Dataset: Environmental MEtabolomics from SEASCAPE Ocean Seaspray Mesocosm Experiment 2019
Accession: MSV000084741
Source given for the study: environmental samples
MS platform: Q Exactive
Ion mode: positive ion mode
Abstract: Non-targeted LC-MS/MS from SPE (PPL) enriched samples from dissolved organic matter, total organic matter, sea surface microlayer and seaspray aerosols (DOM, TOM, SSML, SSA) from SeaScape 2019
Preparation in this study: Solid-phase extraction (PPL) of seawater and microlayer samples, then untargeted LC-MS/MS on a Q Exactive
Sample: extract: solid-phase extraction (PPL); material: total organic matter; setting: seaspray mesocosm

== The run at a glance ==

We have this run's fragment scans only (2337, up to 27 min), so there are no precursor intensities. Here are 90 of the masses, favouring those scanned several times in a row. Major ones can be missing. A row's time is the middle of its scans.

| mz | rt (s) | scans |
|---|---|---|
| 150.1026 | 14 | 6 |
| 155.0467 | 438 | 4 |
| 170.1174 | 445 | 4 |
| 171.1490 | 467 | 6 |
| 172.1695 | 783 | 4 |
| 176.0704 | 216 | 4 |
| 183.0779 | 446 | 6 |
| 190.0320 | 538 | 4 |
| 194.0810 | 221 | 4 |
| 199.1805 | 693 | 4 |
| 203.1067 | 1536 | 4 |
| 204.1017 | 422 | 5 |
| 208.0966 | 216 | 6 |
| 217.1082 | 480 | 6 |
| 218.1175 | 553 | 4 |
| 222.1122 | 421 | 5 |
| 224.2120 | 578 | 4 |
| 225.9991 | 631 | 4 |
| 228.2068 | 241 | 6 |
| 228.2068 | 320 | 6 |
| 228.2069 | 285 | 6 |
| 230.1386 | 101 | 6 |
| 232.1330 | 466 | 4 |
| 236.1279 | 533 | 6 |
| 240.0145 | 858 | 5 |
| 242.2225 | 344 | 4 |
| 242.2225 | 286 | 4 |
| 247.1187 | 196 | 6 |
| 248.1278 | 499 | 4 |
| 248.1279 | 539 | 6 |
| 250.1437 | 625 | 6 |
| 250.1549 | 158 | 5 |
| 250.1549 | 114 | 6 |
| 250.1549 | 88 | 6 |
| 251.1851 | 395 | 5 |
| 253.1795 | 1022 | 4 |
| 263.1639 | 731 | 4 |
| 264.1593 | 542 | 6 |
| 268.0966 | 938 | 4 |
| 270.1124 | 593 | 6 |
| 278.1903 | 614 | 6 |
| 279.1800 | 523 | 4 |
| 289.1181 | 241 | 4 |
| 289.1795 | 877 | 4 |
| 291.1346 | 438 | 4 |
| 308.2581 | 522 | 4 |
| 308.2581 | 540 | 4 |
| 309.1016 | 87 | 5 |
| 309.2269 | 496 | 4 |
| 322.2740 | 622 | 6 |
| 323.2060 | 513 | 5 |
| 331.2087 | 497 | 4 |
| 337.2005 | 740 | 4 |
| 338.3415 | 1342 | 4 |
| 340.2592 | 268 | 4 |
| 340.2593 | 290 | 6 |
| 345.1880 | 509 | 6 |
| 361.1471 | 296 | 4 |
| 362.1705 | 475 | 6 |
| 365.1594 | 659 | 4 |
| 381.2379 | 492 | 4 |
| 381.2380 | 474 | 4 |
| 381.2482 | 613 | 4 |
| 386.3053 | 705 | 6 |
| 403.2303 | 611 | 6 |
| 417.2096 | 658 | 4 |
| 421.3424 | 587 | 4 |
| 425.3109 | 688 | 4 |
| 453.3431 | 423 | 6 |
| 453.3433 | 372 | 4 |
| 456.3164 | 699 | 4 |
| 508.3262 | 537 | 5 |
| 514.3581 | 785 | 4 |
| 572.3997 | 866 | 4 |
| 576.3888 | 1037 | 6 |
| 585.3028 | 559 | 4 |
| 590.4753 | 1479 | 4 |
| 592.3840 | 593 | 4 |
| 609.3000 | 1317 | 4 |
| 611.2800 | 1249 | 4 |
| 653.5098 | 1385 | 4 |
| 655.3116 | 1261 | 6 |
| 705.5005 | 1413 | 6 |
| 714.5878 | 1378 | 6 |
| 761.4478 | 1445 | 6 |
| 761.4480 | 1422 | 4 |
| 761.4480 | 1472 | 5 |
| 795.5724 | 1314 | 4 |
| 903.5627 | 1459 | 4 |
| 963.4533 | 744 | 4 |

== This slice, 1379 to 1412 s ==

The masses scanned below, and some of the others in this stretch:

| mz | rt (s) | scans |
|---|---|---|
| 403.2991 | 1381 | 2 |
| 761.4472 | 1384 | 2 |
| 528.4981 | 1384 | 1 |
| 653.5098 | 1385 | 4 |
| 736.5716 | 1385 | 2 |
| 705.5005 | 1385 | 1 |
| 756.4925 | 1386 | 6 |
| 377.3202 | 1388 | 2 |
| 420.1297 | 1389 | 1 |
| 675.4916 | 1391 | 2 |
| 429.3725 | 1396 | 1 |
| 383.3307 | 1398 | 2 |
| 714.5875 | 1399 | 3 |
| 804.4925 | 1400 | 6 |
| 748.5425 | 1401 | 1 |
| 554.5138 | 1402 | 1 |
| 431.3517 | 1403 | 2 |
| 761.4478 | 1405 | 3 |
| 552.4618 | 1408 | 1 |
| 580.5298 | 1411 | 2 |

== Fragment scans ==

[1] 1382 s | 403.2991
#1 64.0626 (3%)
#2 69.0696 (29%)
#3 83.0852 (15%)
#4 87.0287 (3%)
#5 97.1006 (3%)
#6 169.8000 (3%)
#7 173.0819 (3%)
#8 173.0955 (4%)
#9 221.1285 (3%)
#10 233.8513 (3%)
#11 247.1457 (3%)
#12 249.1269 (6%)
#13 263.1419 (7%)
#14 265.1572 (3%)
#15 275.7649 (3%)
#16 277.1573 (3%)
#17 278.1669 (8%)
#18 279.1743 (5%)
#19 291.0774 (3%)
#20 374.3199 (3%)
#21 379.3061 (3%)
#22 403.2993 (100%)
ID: Tentative formulas, best first: C29H39O+, score 0.82. Under C29H39O+: fragment formulas: 279.1743 C20H23O+, 263.1419 C19H19O+, 249.1269 C18H17O+, 173.0955 C12H13O+, 97.1006 C7H13+, 83.0852 C6H11+, 69.0696 C5H9+.

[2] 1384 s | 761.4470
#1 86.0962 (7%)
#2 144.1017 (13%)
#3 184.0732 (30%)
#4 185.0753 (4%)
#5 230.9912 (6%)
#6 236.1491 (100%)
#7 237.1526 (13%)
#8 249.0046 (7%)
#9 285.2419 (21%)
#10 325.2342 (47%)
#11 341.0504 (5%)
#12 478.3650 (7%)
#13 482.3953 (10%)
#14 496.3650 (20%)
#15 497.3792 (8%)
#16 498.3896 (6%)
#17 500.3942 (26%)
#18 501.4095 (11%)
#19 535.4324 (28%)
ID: Fragments with one fitting formula: 144.1017 C7H14NO2+, 86.0962 C5H12N+.

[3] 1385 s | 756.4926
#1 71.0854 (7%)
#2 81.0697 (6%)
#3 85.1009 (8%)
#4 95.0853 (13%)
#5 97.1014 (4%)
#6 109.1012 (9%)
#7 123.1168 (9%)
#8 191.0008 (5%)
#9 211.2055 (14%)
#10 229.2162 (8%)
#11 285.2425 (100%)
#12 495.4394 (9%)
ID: Likely the lipid SQDG 28:0 (C37H70O12S, [M+NH4]+).
Fragment ions:
71.0854: C5H11+
81.0697: C6H9+
85.1009: C6H13+
95.0853: C7H11+
97.1014: C7H13+
109.1012: C8H13+
123.1168: C9H15+
191.0008: C6H7O5S+
211.2055: C14H27O+
229.2162: C14H29O2+
285.2425: C17H33O3+
495.4394: C31H59O4+

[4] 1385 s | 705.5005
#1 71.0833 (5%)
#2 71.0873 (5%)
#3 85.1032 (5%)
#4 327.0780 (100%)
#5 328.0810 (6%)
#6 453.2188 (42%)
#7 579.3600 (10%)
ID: Ion formula probably C45H70O4P+.
Fragment ions:
327.0780: C18H16O4P+
453.2188: C27H34O4P+
579.3600: C36H52O4P+ (C9H18 lost)
Candidates for C45H69O4P [M+H]+, with the chance of each:
tris(2-nonylphenyl) phosphate, CCCCCCCCCc1ccccc1OP(=O)(Oc1ccccc1CCCCCCCCC)Oc1ccccc1CCCCCCCCC (0.09)
tris[2-(7-methyloctyl)phenyl] phosphate, CC(C)CCCCCCc1ccccc1OP(=O)(Oc1ccccc1CCCCCCC(C)C)Oc1ccccc1CCCCCCC(C)C (0.07)
tris(4-nonylphenyl) phosphate, CCCCCCCCCc1ccc(OP(=O)(Oc2ccc(CCCCCCCCC)cc2)Oc2ccc(CCCCCCCCC)cc2)cc1 (0.07)
CCCCCCC(C)(C)c1ccc(OP(=O)(Oc2ccc(C(C)(C)CCCCCC)cc2)Oc2ccc(C(C)(C)CCCCCC)cc2)cc1 (in silico) (0.04)
other (0.73)

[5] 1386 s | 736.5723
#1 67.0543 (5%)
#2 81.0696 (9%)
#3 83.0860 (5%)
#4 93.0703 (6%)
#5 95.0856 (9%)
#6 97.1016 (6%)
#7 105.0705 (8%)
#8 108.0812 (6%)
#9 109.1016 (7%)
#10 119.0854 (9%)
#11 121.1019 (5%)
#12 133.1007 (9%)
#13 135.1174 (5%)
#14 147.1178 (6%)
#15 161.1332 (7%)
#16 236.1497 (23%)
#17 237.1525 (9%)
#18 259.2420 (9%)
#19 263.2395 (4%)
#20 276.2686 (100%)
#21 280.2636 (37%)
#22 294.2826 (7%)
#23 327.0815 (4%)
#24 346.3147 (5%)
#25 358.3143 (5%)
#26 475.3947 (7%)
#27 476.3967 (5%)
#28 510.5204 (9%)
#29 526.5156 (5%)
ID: C43H78NO8+; most likely C43H77NO8 as [M+H]+. No structure assigned.
Fragment ions:
67.0543: C5H7+
81.0696: C6H9+
83.0860: C6H11+
93.0703: C7H9+
95.0856: C7H11+
97.1016: C7H13+
105.0705: C8H9+
108.0812: C7H10N+
109.1016: C8H13+
119.0854: C9H11+
121.1019: C9H13+
133.1007: C10H13+
135.1174: C10H15+
161.1332: C12H17+
236.1497: C10H22NO5+
259.2420: C19H31+
276.2686: C19H34N+
280.2636: C18H34NO+

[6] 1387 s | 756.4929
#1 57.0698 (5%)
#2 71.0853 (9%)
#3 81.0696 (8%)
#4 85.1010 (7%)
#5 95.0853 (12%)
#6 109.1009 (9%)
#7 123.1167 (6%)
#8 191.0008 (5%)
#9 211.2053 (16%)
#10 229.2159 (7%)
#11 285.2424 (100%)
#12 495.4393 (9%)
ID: Likely the lipid SQDG 28:0 (C37H70O12S, [M+NH4]+).
Fragment ions:
57.0698: C4H9+
71.0853: C5H11+
81.0696: C6H9+
85.1010: C6H13+
95.0853: C7H11+
109.1009: C8H13+
123.1167: C9H15+
191.0008: C6H7O5S+
211.2053: C14H27O+
229.2159: C14H29O2+
285.2424: C17H33O3+
495.4393: C31H59O4+

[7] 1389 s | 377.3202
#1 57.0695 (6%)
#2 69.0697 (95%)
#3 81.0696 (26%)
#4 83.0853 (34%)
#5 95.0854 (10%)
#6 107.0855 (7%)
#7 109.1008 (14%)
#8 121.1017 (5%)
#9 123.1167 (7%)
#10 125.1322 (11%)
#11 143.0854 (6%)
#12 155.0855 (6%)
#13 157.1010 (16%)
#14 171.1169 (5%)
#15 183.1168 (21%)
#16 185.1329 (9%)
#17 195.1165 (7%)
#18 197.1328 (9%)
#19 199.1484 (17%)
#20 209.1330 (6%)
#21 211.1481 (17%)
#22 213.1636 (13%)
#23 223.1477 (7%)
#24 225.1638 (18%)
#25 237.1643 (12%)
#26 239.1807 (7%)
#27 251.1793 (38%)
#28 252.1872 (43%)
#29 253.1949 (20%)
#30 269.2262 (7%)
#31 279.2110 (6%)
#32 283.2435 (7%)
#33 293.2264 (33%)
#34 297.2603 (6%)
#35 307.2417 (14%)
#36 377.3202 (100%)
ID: The ion is C28H41+. Likely class: Steroids and steroid derivatives.
Fragment ions:
57.0695: C4H9+
69.0697: C5H9+
81.0696: C6H9+
83.0853: C6H11+
95.0854: C7H11+
107.0855: C8H11+
109.1008: C8H13+
121.1017: C9H13+
123.1167: C9H15+
125.1322: C9H17+
143.0854: C11H11+
155.0855: C12H11+
157.1010: C12H13+
171.1169: C13H15+
183.1168: C14H15+ (C14H26 lost)
185.1329: C14H17+ (C14H24 lost)
195.1165: C15H15+ (C13H26 lost)
197.1328: C15H17+ (C13H24 lost)
199.1484: C15H19+ (C13H22 lost)
209.1330: C16H17+ (C12H24 lost)
211.1481: C16H19+ (C12H22 lost)
213.1636: C16H21+ (C12H20 lost)
223.1477: C17H19+ (C11H22 lost)
225.1638: C17H21+ (C11H20 lost)
237.1643: C18H21+ (C10H20 lost)
251.1793: C19H23+ (C9H18 lost)
252.1872: C19H24+•
253.1949: C19H25+ (C9H16 lost)
269.2262: C20H29+ (C8H12 lost)
279.2110: C21H27+ (C7H14 lost)
293.2264: C22H29+ (C6H12 lost)
307.2417: C23H31+ (C5H10 lost)
377.3202: C28H41+ precursor

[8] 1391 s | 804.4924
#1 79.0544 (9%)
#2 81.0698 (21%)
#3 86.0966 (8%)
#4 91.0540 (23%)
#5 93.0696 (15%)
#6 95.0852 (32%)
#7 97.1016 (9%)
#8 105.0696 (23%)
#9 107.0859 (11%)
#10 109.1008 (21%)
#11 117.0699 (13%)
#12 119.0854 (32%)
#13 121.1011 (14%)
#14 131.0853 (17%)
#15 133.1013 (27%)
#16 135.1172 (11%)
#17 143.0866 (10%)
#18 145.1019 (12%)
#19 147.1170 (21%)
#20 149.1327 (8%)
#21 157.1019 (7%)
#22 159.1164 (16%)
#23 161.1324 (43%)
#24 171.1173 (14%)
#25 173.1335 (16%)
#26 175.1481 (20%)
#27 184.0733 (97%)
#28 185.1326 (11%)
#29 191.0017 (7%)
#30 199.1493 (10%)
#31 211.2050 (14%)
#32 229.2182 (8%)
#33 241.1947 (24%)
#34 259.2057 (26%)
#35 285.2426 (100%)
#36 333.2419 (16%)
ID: Fragments with one fitting formula: 171.1173 C13H15+, 161.1324 C12H17+, 159.1164 C12H15+, 149.1327 C11H17+, 147.1170 C11H15+, 135.1172 C10H15+, 133.1013 C10H13+, 131.0853 C10H11+, 121.1011 C9H13+, 119.0854 C9H11+, 117.0699 C9H9+, 109.1008 C8H13+, 107.0859 C8H11+, 105.0696 C8H9+, 97.1016 C7H13+, 95.0852 C7H11+, 93.0696 C7H9+, 91.0540 C7H7+, 86.0966 C5H12N+, 81.0698 C6H9+, 79.0544 C6H7+.

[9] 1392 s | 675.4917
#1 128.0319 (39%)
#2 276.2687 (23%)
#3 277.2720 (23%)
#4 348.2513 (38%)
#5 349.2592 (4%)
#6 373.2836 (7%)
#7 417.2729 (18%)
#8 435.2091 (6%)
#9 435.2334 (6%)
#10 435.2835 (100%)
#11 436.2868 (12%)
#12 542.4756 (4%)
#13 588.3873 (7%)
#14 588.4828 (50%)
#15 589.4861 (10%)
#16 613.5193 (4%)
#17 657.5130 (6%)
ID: C37H68N2NaO7+; most likely C37H68N2O7 as [M+Na]+. No structure assigned. Likely class: Carboxylic acids and derivatives.
Fragment ions:
128.0319: C3H7NNaO3+
276.2687: C19H34N+
348.2513: C19H35NNaO3+
349.2592: C18H37O6+
417.2729: C22H38N2NaO4+
435.2091: C20H32N2NaO7+
435.2334: C22H36NaO7+
542.4756: C32H64NO5+ (C5H4NNaO2 lost)
588.3873: C32H55NNaO7+ (C5H13N lost)
588.4828: C33H66NO7+ (C4H2NNa lost)
Candidates for C37H68N2O7 [M+Na]+, with the chance of each:
CC(C)CCCCCCCC=CCCC(=O)OC(CCCCCCCCCCCC(C)C)CC(=O)NCC(=O)NC(CO)C(=O)O (0.45)
CCCCCC=CCCCCCCCC(=O)OC(CCCCCCCC)CCCCCCCC(=O)NCC(=O)NC(CO)C(=O)O (0.10)
CCCCCC=CCCCCCCCC(=O)OC(CCCCCCC)CCCCCCCCC(=O)NCC(=O)NC(CO)C(=O)O (in silico) (0.03)
other (0.42)

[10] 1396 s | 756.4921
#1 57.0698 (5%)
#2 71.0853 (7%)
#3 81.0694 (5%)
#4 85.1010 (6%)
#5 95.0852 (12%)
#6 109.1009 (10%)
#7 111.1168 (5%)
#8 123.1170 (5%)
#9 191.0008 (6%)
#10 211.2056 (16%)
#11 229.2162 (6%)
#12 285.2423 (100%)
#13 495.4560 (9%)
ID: Likely the lipid SQDG 28:0 (C37H70O12S, [M+NH4]+).
Fragment ions:
57.0698: C4H9+
71.0853: C5H11+
81.0694: C6H9+
85.1010: C6H13+
95.0852: C7H11+
109.1009: C8H13+
111.1168: C8H15+
123.1170: C9H15+
191.0008: C6H7O5S+
211.2056: C14H27O+
229.2162: C14H29O2+
285.2423: C17H33O3+
495.4560: C35H59O+

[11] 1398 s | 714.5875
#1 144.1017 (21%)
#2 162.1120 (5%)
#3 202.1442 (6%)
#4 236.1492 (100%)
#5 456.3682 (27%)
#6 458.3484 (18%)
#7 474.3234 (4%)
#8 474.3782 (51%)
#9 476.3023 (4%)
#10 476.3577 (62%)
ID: Ion formula probably C41H80NO8+.
Fragment ions:
144.1017: C7H14NO2+
162.1120: C7H16NO3+
202.1442: C10H20NO3+
236.1492: C10H22NO5+
456.3682: C26H50NO5+
458.3484: C25H48NO6+
474.3782: C26H52NO6+
476.3577: C25H50NO7+

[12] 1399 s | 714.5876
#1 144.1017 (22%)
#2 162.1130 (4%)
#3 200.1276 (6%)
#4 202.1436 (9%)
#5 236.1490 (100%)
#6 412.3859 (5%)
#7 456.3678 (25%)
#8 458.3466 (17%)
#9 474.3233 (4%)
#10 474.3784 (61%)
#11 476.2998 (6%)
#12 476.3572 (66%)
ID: Ion formula probably C41H80NO8+.
Fragment ions:
144.1017: C7H14NO2+
162.1130: C7H16NO3+
200.1276: C10H18NO3+
202.1436: C10H20NO3+
236.1490: C10H22NO5+
456.3678: C26H50NO5+
458.3466: C25H48NO6+
474.3784: C26H52NO6+
476.3572: C25H50NO7+

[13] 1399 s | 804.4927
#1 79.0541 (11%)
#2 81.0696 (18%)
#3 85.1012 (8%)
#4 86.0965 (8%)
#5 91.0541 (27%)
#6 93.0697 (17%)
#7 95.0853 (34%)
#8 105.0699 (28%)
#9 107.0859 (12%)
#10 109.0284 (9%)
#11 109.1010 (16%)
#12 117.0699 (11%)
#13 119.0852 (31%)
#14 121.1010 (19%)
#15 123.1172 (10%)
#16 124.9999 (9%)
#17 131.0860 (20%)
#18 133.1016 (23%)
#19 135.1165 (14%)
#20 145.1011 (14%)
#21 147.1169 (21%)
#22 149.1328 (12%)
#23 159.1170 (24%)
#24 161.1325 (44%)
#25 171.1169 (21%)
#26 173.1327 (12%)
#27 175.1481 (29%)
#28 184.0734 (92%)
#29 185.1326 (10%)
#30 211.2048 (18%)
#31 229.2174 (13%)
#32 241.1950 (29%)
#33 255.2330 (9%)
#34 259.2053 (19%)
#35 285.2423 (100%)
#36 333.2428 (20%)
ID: Fragments with one fitting formula: 173.1327 C13H17+, 171.1169 C13H15+, 161.1325 C12H17+, 159.1170 C12H15+, 149.1328 C11H17+, 147.1169 C11H15+, 145.1011 C11H13+, 135.1165 C10H15+, 133.1016 C10H13+, 131.0860 C10H11+, 123.1172 C9H15+, 121.1010 C9H13+, 119.0852 C9H11+, 117.0699 C9H9+, 109.1010 C8H13+, 109.0284 C6H5O2+, 107.0859 C8H11+, 105.0699 C8H9+, 95.0853 C7H11+, 93.0697 C7H9+, 91.0541 C7H7+, 86.0965 C5H12N+, 85.1012 C6H13+, 81.0696 C6H9+, 79.0541 C6H7+.

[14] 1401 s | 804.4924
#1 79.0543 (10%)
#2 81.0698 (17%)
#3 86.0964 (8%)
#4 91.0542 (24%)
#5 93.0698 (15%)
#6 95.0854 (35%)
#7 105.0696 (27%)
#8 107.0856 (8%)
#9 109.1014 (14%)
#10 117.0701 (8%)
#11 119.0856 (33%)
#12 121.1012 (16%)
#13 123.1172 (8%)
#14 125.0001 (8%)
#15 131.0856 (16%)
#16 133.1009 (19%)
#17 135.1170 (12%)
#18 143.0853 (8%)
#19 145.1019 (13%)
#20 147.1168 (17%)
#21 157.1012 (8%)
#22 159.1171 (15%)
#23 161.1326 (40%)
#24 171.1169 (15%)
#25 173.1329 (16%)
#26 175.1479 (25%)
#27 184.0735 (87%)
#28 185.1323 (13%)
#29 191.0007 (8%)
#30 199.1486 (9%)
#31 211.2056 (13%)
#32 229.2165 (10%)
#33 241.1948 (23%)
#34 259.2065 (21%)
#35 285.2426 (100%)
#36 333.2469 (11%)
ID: Fragments with one fitting formula: 173.1329 C13H17+, 171.1169 C13H15+, 161.1326 C12H17+, 159.1171 C12H15+, 157.1012 C12H13+, 147.1168 C11H15+, 143.0853 C11H11+, 135.1170 C10H15+, 133.1009 C10H13+, 131.0856 C10H11+, 123.1172 C9H15+, 121.1012 C9H13+, 119.0856 C9H11+, 117.0701 C9H9+, 109.1014 C8H13+, 107.0856 C8H11+, 105.0696 C8H9+, 95.0854 C7H11+, 93.0698 C7H9+, 91.0542 C7H7+, 86.0964 C5H12N+, 81.0698 C6H9+, 79.0543 C6H7+.

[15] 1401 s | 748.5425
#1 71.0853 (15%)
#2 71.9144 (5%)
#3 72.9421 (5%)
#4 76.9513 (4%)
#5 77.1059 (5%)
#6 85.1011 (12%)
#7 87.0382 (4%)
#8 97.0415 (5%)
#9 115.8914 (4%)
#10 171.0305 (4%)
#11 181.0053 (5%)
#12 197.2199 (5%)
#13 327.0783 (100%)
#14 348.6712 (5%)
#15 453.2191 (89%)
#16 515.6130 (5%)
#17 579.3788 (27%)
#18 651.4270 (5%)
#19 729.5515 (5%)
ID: Tentative formulas, best first: C47H75NO4P+, score 0.15. Fragments with one fitting formula: 85.1011 C6H13+, 71.0853 C5H11+.

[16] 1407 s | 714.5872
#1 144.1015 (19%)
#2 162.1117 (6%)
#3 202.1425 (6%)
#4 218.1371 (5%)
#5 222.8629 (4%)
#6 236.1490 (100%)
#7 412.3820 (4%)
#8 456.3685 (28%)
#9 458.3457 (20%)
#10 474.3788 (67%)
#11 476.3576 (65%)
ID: Ion formula probably C41H80NO8+.
Fragment ions:
144.1015: C7H14NO2+
162.1117: C7H16NO3+
236.1490: C10H22NO5+
456.3685: C26H50NO5+
458.3457: C25H48NO6+
474.3788: C26H52NO6+
476.3576: C25H50NO7+

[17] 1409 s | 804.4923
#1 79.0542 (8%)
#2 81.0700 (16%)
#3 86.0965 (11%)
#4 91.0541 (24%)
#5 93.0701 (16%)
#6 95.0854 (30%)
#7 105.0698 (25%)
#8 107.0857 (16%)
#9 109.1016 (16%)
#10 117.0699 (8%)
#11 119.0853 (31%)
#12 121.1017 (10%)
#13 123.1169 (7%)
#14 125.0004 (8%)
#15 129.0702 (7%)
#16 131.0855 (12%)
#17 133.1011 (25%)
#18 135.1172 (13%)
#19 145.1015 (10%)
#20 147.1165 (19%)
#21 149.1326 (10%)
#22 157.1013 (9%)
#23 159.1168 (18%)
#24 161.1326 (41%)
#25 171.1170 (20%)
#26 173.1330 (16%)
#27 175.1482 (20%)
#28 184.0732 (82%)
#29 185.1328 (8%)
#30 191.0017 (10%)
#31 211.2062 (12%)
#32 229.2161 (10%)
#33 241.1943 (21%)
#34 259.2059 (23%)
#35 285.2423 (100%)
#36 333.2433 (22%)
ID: Fragments with one fitting formula: 173.1330 C13H17+, 171.1170 C13H15+, 161.1326 C12H17+, 159.1168 C12H15+, 157.1013 C12H13+, 149.1326 C11H17+, 147.1165 C11H15+, 145.1015 C11H13+, 135.1172 C10H15+, 133.1011 C10H13+, 131.0855 C10H11+, 129.0702 C10H9+, 123.1169 C9H15+, 119.0853 C9H11+, 117.0699 C9H9+, 109.1016 C8H13+, 107.0857 C8H11+, 105.0698 C8H9+, 95.0854 C7H11+, 93.0701 C7H9+, 91.0541 C7H7+, 86.0965 C5H12N+, 81.0700 C6H9+, 79.0542 C6H7+.

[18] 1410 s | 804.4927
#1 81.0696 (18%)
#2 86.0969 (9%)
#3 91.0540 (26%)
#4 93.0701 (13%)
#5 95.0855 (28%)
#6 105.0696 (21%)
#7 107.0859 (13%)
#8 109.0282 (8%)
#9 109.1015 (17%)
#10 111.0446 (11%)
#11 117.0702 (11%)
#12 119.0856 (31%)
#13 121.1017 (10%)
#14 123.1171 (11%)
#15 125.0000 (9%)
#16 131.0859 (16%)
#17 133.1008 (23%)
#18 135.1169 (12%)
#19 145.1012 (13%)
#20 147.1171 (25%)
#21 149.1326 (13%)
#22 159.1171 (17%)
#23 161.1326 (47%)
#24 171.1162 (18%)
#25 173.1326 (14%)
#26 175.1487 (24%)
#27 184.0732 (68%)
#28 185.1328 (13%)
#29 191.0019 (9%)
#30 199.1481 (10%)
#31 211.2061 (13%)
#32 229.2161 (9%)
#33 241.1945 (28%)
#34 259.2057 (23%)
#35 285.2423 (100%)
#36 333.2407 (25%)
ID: Fragments with one fitting formula: 173.1326 C13H17+, 171.1162 C13H15+, 161.1326 C12H17+, 159.1171 C12H15+, 149.1326 C11H17+, 147.1171 C11H15+, 145.1012 C11H13+, 135.1169 C10H15+, 133.1008 C10H13+, 131.0859 C10H11+, 123.1171 C9H15+, 119.0856 C9H11+, 117.0702 C9H9+, 109.1015 C8H13+, 109.0282 C6H5O2+, 107.0859 C8H11+, 105.0696 C8H9+, 95.0855 C7H11+, 93.0701 C7H9+, 91.0540 C7H7+, 86.0969 C5H12N+, 81.0696 C6H9+.

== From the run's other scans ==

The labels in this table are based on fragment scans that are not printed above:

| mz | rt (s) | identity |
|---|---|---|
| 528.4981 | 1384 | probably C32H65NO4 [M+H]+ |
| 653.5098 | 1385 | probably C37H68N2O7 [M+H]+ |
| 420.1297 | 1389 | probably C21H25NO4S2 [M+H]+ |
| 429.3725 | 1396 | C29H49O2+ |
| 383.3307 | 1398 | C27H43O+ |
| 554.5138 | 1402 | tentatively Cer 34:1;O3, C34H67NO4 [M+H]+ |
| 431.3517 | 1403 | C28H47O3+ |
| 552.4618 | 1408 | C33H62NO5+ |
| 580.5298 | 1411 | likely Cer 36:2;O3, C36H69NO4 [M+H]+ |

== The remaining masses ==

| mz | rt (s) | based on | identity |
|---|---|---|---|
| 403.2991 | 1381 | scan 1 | unknown |
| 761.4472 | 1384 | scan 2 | unknown |
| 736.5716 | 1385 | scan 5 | probably C43H77NO8 [M+H]+ |
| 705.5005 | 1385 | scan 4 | tentatively C45H70O4P+ |
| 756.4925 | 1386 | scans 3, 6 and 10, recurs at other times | likely SQDG 28:0, C37H70O12S [M+NH4]+ (perhaps background, or a peak's tail) |
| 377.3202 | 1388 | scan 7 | C28H41+ |
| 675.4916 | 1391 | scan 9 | probably C37H68N2O7 [M+Na]+ |
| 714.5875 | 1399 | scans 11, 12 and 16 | tentatively C41H80NO8+ |
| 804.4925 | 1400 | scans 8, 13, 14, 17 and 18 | unknown |
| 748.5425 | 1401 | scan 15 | unknown |
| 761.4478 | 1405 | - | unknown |